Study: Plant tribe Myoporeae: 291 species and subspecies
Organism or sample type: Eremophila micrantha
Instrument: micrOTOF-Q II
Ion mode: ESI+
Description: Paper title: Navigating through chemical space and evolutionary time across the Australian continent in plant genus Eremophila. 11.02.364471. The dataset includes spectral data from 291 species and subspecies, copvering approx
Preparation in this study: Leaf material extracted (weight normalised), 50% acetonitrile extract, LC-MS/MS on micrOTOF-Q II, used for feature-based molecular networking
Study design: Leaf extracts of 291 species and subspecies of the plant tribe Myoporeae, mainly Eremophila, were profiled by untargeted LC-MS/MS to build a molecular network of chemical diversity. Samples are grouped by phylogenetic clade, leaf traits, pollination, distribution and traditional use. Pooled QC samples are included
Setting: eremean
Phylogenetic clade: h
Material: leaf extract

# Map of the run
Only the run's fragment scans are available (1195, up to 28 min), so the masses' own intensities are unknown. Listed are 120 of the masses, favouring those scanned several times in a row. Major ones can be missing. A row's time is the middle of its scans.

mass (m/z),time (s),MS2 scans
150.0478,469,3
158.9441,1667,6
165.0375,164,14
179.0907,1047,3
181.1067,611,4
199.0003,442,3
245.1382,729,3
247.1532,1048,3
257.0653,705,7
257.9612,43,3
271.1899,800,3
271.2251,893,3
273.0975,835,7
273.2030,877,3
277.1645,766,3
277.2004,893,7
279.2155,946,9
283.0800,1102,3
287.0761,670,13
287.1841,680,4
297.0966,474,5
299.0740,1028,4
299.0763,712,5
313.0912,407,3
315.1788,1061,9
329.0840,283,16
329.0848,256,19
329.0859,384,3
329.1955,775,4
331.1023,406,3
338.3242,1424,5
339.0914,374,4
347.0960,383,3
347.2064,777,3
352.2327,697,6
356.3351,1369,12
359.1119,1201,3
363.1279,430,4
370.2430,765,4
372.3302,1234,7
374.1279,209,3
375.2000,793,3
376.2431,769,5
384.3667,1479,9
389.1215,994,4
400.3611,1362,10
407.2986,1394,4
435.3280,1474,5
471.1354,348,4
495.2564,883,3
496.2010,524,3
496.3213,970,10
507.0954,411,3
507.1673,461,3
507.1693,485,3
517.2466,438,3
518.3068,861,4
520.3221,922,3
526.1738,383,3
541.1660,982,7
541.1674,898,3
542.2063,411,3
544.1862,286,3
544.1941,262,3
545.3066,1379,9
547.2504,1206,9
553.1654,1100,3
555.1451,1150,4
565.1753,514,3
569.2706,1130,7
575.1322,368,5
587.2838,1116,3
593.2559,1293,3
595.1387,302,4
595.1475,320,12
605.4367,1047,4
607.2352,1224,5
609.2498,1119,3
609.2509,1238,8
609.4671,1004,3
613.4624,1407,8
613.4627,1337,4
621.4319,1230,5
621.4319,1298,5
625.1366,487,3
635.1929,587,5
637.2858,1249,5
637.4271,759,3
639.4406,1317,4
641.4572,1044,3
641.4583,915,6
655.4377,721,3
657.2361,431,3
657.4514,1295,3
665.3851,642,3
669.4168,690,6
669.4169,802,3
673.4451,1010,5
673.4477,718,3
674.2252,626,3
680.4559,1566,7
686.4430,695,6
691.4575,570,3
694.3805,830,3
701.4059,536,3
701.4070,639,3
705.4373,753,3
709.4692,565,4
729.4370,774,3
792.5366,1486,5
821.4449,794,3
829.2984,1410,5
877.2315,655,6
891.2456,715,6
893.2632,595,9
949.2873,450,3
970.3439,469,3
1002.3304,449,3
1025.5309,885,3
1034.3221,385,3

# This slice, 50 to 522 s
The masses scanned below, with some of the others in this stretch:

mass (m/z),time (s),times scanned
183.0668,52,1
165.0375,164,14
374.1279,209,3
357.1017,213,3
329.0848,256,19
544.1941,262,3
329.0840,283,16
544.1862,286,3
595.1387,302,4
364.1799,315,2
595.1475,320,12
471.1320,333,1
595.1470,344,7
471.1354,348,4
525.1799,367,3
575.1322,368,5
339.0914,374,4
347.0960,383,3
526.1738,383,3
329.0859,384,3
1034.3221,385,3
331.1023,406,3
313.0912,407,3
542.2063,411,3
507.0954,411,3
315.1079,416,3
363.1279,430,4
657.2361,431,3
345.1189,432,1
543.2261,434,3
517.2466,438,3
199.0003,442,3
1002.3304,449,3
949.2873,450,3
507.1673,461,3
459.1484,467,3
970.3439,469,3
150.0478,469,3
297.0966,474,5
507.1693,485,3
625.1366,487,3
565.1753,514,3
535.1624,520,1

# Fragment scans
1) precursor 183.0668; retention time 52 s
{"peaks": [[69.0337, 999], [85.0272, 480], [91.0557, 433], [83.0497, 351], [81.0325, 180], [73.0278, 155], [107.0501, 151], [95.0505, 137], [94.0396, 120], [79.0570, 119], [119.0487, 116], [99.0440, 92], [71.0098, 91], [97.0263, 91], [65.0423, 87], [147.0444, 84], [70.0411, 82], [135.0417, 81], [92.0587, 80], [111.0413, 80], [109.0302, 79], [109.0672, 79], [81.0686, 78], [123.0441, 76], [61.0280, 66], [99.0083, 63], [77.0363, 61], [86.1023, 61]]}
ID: Tentative composition C9H11O4+.
Peak assignments: 61.0280 C2H5O2+ | 69.0337 C4H5O+ | 73.0278 C3H5O2+ | 81.0325 C5H5O+ | 81.0686 C6H9+ | 83.0497 C5H7O+ | 85.0272 C4H5O2+ (C5H6O2 lost) | 91.0557 C7H7+ (C2H4O4 lost) | 95.0505 C6H7O+ (C3H4O3 lost) | 99.0083 C4H3O3+ (C5H8O lost) | 99.0440 C5H7O2+ (C4H4O2 lost) | 107.0501 C7H7O+ (C2H4O3 lost) | 109.0302 C6H5O2+ (C3H6O2 lost) | 119.0487 C8H7O+ (CH2O2 + H2O lost) | 123.0441 C7H7O2+ (C2H4O2 lost) | 147.0444 C9H7O2+ (2 H2O lost)

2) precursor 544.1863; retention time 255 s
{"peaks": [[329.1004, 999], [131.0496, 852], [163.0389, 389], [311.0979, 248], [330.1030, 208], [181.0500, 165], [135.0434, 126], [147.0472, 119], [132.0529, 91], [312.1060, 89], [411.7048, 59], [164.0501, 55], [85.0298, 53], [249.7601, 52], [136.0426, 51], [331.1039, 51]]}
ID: Tentative composition C27H30NO11+.
Peak assignments: 85.0298 C4H5O2+ | 131.0496 C9H7O+ | 135.0434 C8H7O2+ | 163.0389 C9H7O3+ | 181.0500 C9H9O4+ | 311.0979 C11H19O10+ | 312.1060 C14H18NO7+ | 329.1004 C18H17O6+

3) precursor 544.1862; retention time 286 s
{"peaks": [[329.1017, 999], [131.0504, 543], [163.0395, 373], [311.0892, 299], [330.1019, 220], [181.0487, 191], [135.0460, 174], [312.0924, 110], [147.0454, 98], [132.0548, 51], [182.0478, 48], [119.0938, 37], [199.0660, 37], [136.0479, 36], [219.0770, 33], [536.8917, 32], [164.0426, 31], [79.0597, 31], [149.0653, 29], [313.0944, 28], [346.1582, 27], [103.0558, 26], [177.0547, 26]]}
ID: Tentative composition C27H30NO11+.
Peak assignments: 131.0504 C9H7O+ | 147.0454 C9H7O2+ | 163.0395 C9H7O3+ | 181.0487 C9H9O4+ | 311.0892 C18H15O5+ | 329.1017 C18H17O6+ | 330.1019 C10H20NO11+

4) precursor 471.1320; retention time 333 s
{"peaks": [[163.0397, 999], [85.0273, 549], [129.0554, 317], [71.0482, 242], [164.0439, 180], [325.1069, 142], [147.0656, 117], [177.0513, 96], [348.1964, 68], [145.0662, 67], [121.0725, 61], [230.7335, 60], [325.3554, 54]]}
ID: Reads as metal adduct ion.

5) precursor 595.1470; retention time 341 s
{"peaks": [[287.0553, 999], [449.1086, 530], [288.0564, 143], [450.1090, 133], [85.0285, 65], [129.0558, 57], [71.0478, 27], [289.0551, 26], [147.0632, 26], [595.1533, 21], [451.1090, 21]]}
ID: Ion C30H27O13+, likely [M+H]+ of C30H26O13; structure open. Class: Flavonoids.
Structure candidates for C30H26O13 [M+H]+, most likely first: Tiliroside, O=C(C=Cc1ccc(O)cc1)OCC1OC(Oc2c(-c3ccc(O)cc3)oc3cc(O)cc(O)c3c2=O)C(O)C(O)C1O 0.10 | buddlenoid A, O=C(C=Cc1ccc(O)cc1)OCC1OC(Oc2cc(O)c3c(=O)c(O)c(-c4ccc(O)cc4)oc3c2)C(O)C(O)C1O 0.05 | O=C(C=Cc1ccc(O)cc1)OCC1OC(Oc2cc3c(O)cc(=O)cc-3oc2-c2ccc(O)c(O)c2)C(O)C(O)C1O 0.04 | 7-O-(4-Hydroxycinnamoyl) astragalin, O=C(C=Cc1ccc(O)cc1)Oc1cc(O)c2c(=O)c(OC3OC(CO)C(O)C(O)C3O)c(-c3ccc(O)cc3)oc2c1 0.03 | none of these 0.78
Peak assignments: 85.0285 C4H5O2+ | 129.0558 C6H9O3+ | 287.0553 C15H11O6+ | 449.1086 C21H21O11+

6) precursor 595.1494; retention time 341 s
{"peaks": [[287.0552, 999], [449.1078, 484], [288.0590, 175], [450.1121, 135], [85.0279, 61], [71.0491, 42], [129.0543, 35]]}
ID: Ion C30H27O13+, likely [M+H]+ of C30H26O13; structure open. Class: Flavonoids.
Structure candidates for C30H26O13 [M+H]+, most likely first: Tiliroside, O=C(C=Cc1ccc(O)cc1)OCC1OC(Oc2c(-c3ccc(O)cc3)oc3cc(O)cc(O)c3c2=O)C(O)C(O)C1O 0.10 | buddlenoid A, O=C(C=Cc1ccc(O)cc1)OCC1OC(Oc2cc(O)c3c(=O)c(O)c(-c4ccc(O)cc4)oc3c2)C(O)C(O)C1O 0.05 | O=C(C=Cc1ccc(O)cc1)OCC1OC(Oc2cc3c(O)cc(=O)cc-3oc2-c2ccc(O)c(O)c2)C(O)C(O)C1O 0.04 | 7-O-(4-Hydroxycinnamoyl) astragalin, O=C(C=Cc1ccc(O)cc1)Oc1cc(O)c2c(=O)c(OC3OC(CO)C(O)C(O)C3O)c(-c3ccc(O)cc3)oc2c1 0.03 | none of these 0.78
Peak assignments: 71.0491 C4H7O+ | 85.0279 C4H5O2+ | 287.0552 C15H11O6+ | 449.1078 C21H21O11+

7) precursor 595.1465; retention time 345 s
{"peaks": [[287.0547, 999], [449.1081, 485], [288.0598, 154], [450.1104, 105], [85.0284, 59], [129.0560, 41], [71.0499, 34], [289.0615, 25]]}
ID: Ion C30H27O13+, likely [M+H]+ of C30H26O13; structure open.
Structure candidates for C30H26O13 [M+H]+, most likely first: Tiliroside, O=C(C=Cc1ccc(O)cc1)OCC1OC(Oc2c(-c3ccc(O)cc3)oc3cc(O)cc(O)c3c2=O)C(O)C(O)C1O 0.10 | buddlenoid A, O=C(C=Cc1ccc(O)cc1)OCC1OC(Oc2cc(O)c3c(=O)c(O)c(-c4ccc(O)cc4)oc3c2)C(O)C(O)C1O 0.05 | O=C(C=Cc1ccc(O)cc1)OCC1OC(Oc2cc3c(O)cc(=O)cc-3oc2-c2ccc(O)c(O)c2)C(O)C(O)C1O 0.04 | 7-O-(4-Hydroxycinnamoyl) astragalin, O=C(C=Cc1ccc(O)cc1)Oc1cc(O)c2c(=O)c(OC3OC(CO)C(O)C(O)C3O)c(-c3ccc(O)cc3)oc2c1 0.03 | none of these 0.78
Peak assignments: 85.0284 C4H5O2+ | 129.0560 C6H9O3+ | 287.0547 C15H11O6+ | 449.1081 C21H21O11+

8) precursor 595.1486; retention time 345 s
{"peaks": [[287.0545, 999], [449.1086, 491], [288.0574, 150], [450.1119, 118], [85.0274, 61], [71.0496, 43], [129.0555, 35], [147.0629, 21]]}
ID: Ion C30H27O13+, likely [M+H]+ of C30H26O13; structure open. Class: Flavonoids.
Structure candidates for C30H26O13 [M+H]+, most likely first: Tiliroside, O=C(C=Cc1ccc(O)cc1)OCC1OC(Oc2c(-c3ccc(O)cc3)oc3cc(O)cc(O)c3c2=O)C(O)C(O)C1O 0.10 | buddlenoid A, O=C(C=Cc1ccc(O)cc1)OCC1OC(Oc2cc(O)c3c(=O)c(O)c(-c4ccc(O)cc4)oc3c2)C(O)C(O)C1O 0.05 | O=C(C=Cc1ccc(O)cc1)OCC1OC(Oc2cc3c(O)cc(=O)cc-3oc2-c2ccc(O)c(O)c2)C(O)C(O)C1O 0.04 | 7-O-(4-Hydroxycinnamoyl) astragalin, O=C(C=Cc1ccc(O)cc1)Oc1cc(O)c2c(=O)c(OC3OC(CO)C(O)C(O)C3O)c(-c3ccc(O)cc3)oc2c1 0.03 | none of these 0.78
Peak assignments: 71.0496 C4H7O+ | 85.0274 C4H5O2+ | 287.0545 C15H11O6+ | 449.1086 C21H21O11+

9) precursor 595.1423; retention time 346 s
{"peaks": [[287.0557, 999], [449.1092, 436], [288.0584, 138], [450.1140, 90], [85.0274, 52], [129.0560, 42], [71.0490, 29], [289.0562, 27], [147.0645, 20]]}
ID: Ion C30H27O13+, likely [M+H]+ of C30H26O13; structure open.
Structure candidates for C30H26O13 [M+H]+, most likely first: Tiliroside, O=C(C=Cc1ccc(O)cc1)OCC1OC(Oc2c(-c3ccc(O)cc3)oc3cc(O)cc(O)c3c2=O)C(O)C(O)C1O 0.10 | buddlenoid A, O=C(C=Cc1ccc(O)cc1)OCC1OC(Oc2cc(O)c3c(=O)c(O)c(-c4ccc(O)cc4)oc3c2)C(O)C(O)C1O 0.05 | O=C(C=Cc1ccc(O)cc1)OCC1OC(Oc2cc3c(O)cc(=O)cc-3oc2-c2ccc(O)c(O)c2)C(O)C(O)C1O 0.04 | 7-O-(4-Hydroxycinnamoyl) astragalin, O=C(C=Cc1ccc(O)cc1)Oc1cc(O)c2c(=O)c(OC3OC(CO)C(O)C(O)C3O)c(-c3ccc(O)cc3)oc2c1 0.03 | none of these 0.78
Peak assignments: 85.0274 C4H5O2+ | 129.0560 C6H9O3+ | 287.0557 C15H11O6+ | 449.1092 C21H21O11+

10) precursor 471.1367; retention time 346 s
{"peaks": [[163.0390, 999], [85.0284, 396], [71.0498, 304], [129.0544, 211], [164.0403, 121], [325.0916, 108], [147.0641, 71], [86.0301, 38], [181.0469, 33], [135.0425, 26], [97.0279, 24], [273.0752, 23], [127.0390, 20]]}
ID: Reads as metal adduct ion.

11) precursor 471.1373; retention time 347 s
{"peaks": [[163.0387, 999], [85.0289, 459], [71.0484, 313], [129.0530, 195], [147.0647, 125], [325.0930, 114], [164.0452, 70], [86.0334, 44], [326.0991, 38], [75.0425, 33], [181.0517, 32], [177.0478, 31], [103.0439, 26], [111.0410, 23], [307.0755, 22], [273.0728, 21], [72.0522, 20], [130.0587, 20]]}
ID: Reads as metal adduct ion.

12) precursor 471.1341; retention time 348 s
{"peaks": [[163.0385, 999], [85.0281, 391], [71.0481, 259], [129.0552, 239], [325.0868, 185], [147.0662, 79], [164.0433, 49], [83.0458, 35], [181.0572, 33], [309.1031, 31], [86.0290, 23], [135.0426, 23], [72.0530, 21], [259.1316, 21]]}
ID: Reads as metal adduct ion.

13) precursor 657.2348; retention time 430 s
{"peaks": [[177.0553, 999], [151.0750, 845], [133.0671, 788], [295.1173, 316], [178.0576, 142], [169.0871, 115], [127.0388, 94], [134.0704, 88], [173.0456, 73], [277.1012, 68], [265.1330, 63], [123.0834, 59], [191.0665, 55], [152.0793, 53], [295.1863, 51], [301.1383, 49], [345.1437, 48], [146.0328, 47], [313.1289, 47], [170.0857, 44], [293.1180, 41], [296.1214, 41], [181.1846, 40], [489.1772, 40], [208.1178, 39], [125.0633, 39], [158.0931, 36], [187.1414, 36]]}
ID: Ion C30H41O16+, likely [M+H]+ of C30H40O16; structure open. Class: Prenol lipids.
Peak assignments: 127.0388 C6H7O3+ | 151.0750 C9H11O2+ | 169.0871 C9H13O3+ | 173.0456 C7H9O5+ | 177.0553 C10H9O3+ | 277.1012 C22H13+ | 293.1180 C19H17O3+ | 295.1173 C15H19O6+ | 313.1289 C15H21O7+

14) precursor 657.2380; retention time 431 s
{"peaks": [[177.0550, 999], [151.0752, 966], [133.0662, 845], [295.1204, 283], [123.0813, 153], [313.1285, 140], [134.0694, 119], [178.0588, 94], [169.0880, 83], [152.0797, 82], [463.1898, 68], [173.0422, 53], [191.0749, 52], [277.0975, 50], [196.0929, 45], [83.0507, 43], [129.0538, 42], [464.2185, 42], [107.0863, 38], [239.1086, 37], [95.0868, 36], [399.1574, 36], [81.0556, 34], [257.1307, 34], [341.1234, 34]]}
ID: Ion C30H41O16+, likely [M+H]+ of C30H40O16; structure open. Class: Prenol lipids.
Peak assignments: 83.0507 C5H7O+ | 123.0813 C8H11O+ | 129.0538 C6H9O3+ | 133.0662 C9H9O+ | 151.0752 C9H11O2+ | 173.0422 C7H9O5+ | 177.0550 C10H9O3+ | 295.1204 C15H19O6+ | 313.1285 C15H21O7+

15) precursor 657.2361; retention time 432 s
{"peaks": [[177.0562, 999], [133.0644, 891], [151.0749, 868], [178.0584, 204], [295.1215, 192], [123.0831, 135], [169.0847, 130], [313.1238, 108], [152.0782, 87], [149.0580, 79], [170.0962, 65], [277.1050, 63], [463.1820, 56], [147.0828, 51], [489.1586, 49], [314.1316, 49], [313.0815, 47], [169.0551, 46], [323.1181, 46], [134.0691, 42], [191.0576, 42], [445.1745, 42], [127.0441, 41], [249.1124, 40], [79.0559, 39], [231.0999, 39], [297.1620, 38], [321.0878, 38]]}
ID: Ion C30H41O16+, likely [M+H]+ of C30H40O16; structure open.
Peak assignments: 133.0644 C9H9O+ | 149.0580 C9H9O2+ | 151.0749 C9H11O2+ | 169.0847 C9H13O3+ | 177.0562 C10H9O3+ | 249.1124 C14H17O4+ | 277.1050 C15H17O5+ | 313.1238 C22H17O2+ | 445.1745 C20H29O11+ | 463.1820 C20H31O12+ | 489.1586 C21H29O13+

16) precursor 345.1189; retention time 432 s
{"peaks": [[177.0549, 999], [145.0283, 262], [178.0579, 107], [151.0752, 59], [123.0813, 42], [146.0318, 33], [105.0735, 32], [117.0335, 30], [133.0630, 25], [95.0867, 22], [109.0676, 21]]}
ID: Tentative composition C15H21O9+.
Structure candidates for C15H20O9 [M+H]+, most likely first: COc1cc(C=CC(=O)OC(O)C(O)C(O)C(O)CO)ccc1O (in silico) 0.17 | none of these 0.83
Peak assignments: 123.0813 C8H11O+ | 145.0283 C9H5O2+ | 151.0752 C9H11O2+ | 177.0549 C10H9O3+

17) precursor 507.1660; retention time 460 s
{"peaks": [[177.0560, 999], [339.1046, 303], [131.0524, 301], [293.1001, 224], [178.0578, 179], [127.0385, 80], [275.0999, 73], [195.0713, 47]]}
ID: Ion C21H31O14+, likely [M+H]+ of C21H30O14; structure open. A better scan would help confirm this.
Peak assignments: 127.0385 C6H7O3+ | 177.0560 C10H9O3+ | 275.0999 C8H19O10+ | 293.1001 C15H17O6+ | 339.1046 C16H19O8+

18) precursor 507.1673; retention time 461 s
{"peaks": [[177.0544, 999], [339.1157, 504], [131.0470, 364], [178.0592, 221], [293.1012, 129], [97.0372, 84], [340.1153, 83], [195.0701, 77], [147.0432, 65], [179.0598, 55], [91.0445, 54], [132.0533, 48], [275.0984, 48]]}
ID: Ion C21H31O14+, likely [M+H]+ of C21H30O14; structure open. A better scan would help confirm this.
Peak assignments: 147.0432 C9H7O2+ | 177.0544 C10H9O3+ | 275.0984 C8H19O10+ | 293.1012 C15H17O6+

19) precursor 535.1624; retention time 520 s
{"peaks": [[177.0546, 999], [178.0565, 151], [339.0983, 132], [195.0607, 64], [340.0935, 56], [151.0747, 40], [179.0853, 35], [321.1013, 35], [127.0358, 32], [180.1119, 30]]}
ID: Ion C22H31O15+, likely [M+H]+ of C22H30O15; structure open.
Structure candidates for C22H30O15 [M+H]+, most likely first: COc1ccc(C=CC(=O)OCC2OC(OCC(O)C(O)C(O)C(O)C(=O)O)C(O)C(O)C2O)cc1O (in silico) 0.13 | none of these 0.87
Peak assignments: 151.0747 C9H11O2+ | 177.0546 C10H9O3+

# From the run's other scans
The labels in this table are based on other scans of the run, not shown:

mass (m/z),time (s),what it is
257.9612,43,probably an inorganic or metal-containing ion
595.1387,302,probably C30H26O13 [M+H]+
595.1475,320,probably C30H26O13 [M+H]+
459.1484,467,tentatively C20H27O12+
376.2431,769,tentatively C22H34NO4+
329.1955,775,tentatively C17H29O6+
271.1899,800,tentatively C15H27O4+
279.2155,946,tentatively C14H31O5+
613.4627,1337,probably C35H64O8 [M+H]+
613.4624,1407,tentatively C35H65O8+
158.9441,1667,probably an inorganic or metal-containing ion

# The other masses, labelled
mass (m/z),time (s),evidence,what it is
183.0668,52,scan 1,tentatively C9H11O4+
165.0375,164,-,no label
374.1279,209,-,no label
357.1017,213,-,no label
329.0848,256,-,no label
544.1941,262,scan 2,tentatively C27H30NO11+
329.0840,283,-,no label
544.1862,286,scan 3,tentatively C27H30NO11+
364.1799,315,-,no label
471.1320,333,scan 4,probably a metal adduct ion
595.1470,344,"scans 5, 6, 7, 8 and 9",probably C30H26O13 [M+H]+
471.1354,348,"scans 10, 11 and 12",probably a metal adduct ion
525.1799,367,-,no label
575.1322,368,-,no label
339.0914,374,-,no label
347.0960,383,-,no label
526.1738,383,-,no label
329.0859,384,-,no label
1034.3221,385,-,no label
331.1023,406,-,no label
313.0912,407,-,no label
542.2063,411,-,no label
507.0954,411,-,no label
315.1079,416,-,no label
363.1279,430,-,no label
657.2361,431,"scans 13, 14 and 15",probably C30H40O16 [M+H]+
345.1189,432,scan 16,tentatively C15H21O9+
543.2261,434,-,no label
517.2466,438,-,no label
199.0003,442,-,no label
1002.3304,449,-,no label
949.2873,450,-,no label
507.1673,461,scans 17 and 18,probably C21H30O14 [M+H]+
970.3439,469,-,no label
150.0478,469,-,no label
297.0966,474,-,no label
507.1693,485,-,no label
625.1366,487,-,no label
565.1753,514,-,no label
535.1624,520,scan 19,probably C22H30O15 [M+H]+
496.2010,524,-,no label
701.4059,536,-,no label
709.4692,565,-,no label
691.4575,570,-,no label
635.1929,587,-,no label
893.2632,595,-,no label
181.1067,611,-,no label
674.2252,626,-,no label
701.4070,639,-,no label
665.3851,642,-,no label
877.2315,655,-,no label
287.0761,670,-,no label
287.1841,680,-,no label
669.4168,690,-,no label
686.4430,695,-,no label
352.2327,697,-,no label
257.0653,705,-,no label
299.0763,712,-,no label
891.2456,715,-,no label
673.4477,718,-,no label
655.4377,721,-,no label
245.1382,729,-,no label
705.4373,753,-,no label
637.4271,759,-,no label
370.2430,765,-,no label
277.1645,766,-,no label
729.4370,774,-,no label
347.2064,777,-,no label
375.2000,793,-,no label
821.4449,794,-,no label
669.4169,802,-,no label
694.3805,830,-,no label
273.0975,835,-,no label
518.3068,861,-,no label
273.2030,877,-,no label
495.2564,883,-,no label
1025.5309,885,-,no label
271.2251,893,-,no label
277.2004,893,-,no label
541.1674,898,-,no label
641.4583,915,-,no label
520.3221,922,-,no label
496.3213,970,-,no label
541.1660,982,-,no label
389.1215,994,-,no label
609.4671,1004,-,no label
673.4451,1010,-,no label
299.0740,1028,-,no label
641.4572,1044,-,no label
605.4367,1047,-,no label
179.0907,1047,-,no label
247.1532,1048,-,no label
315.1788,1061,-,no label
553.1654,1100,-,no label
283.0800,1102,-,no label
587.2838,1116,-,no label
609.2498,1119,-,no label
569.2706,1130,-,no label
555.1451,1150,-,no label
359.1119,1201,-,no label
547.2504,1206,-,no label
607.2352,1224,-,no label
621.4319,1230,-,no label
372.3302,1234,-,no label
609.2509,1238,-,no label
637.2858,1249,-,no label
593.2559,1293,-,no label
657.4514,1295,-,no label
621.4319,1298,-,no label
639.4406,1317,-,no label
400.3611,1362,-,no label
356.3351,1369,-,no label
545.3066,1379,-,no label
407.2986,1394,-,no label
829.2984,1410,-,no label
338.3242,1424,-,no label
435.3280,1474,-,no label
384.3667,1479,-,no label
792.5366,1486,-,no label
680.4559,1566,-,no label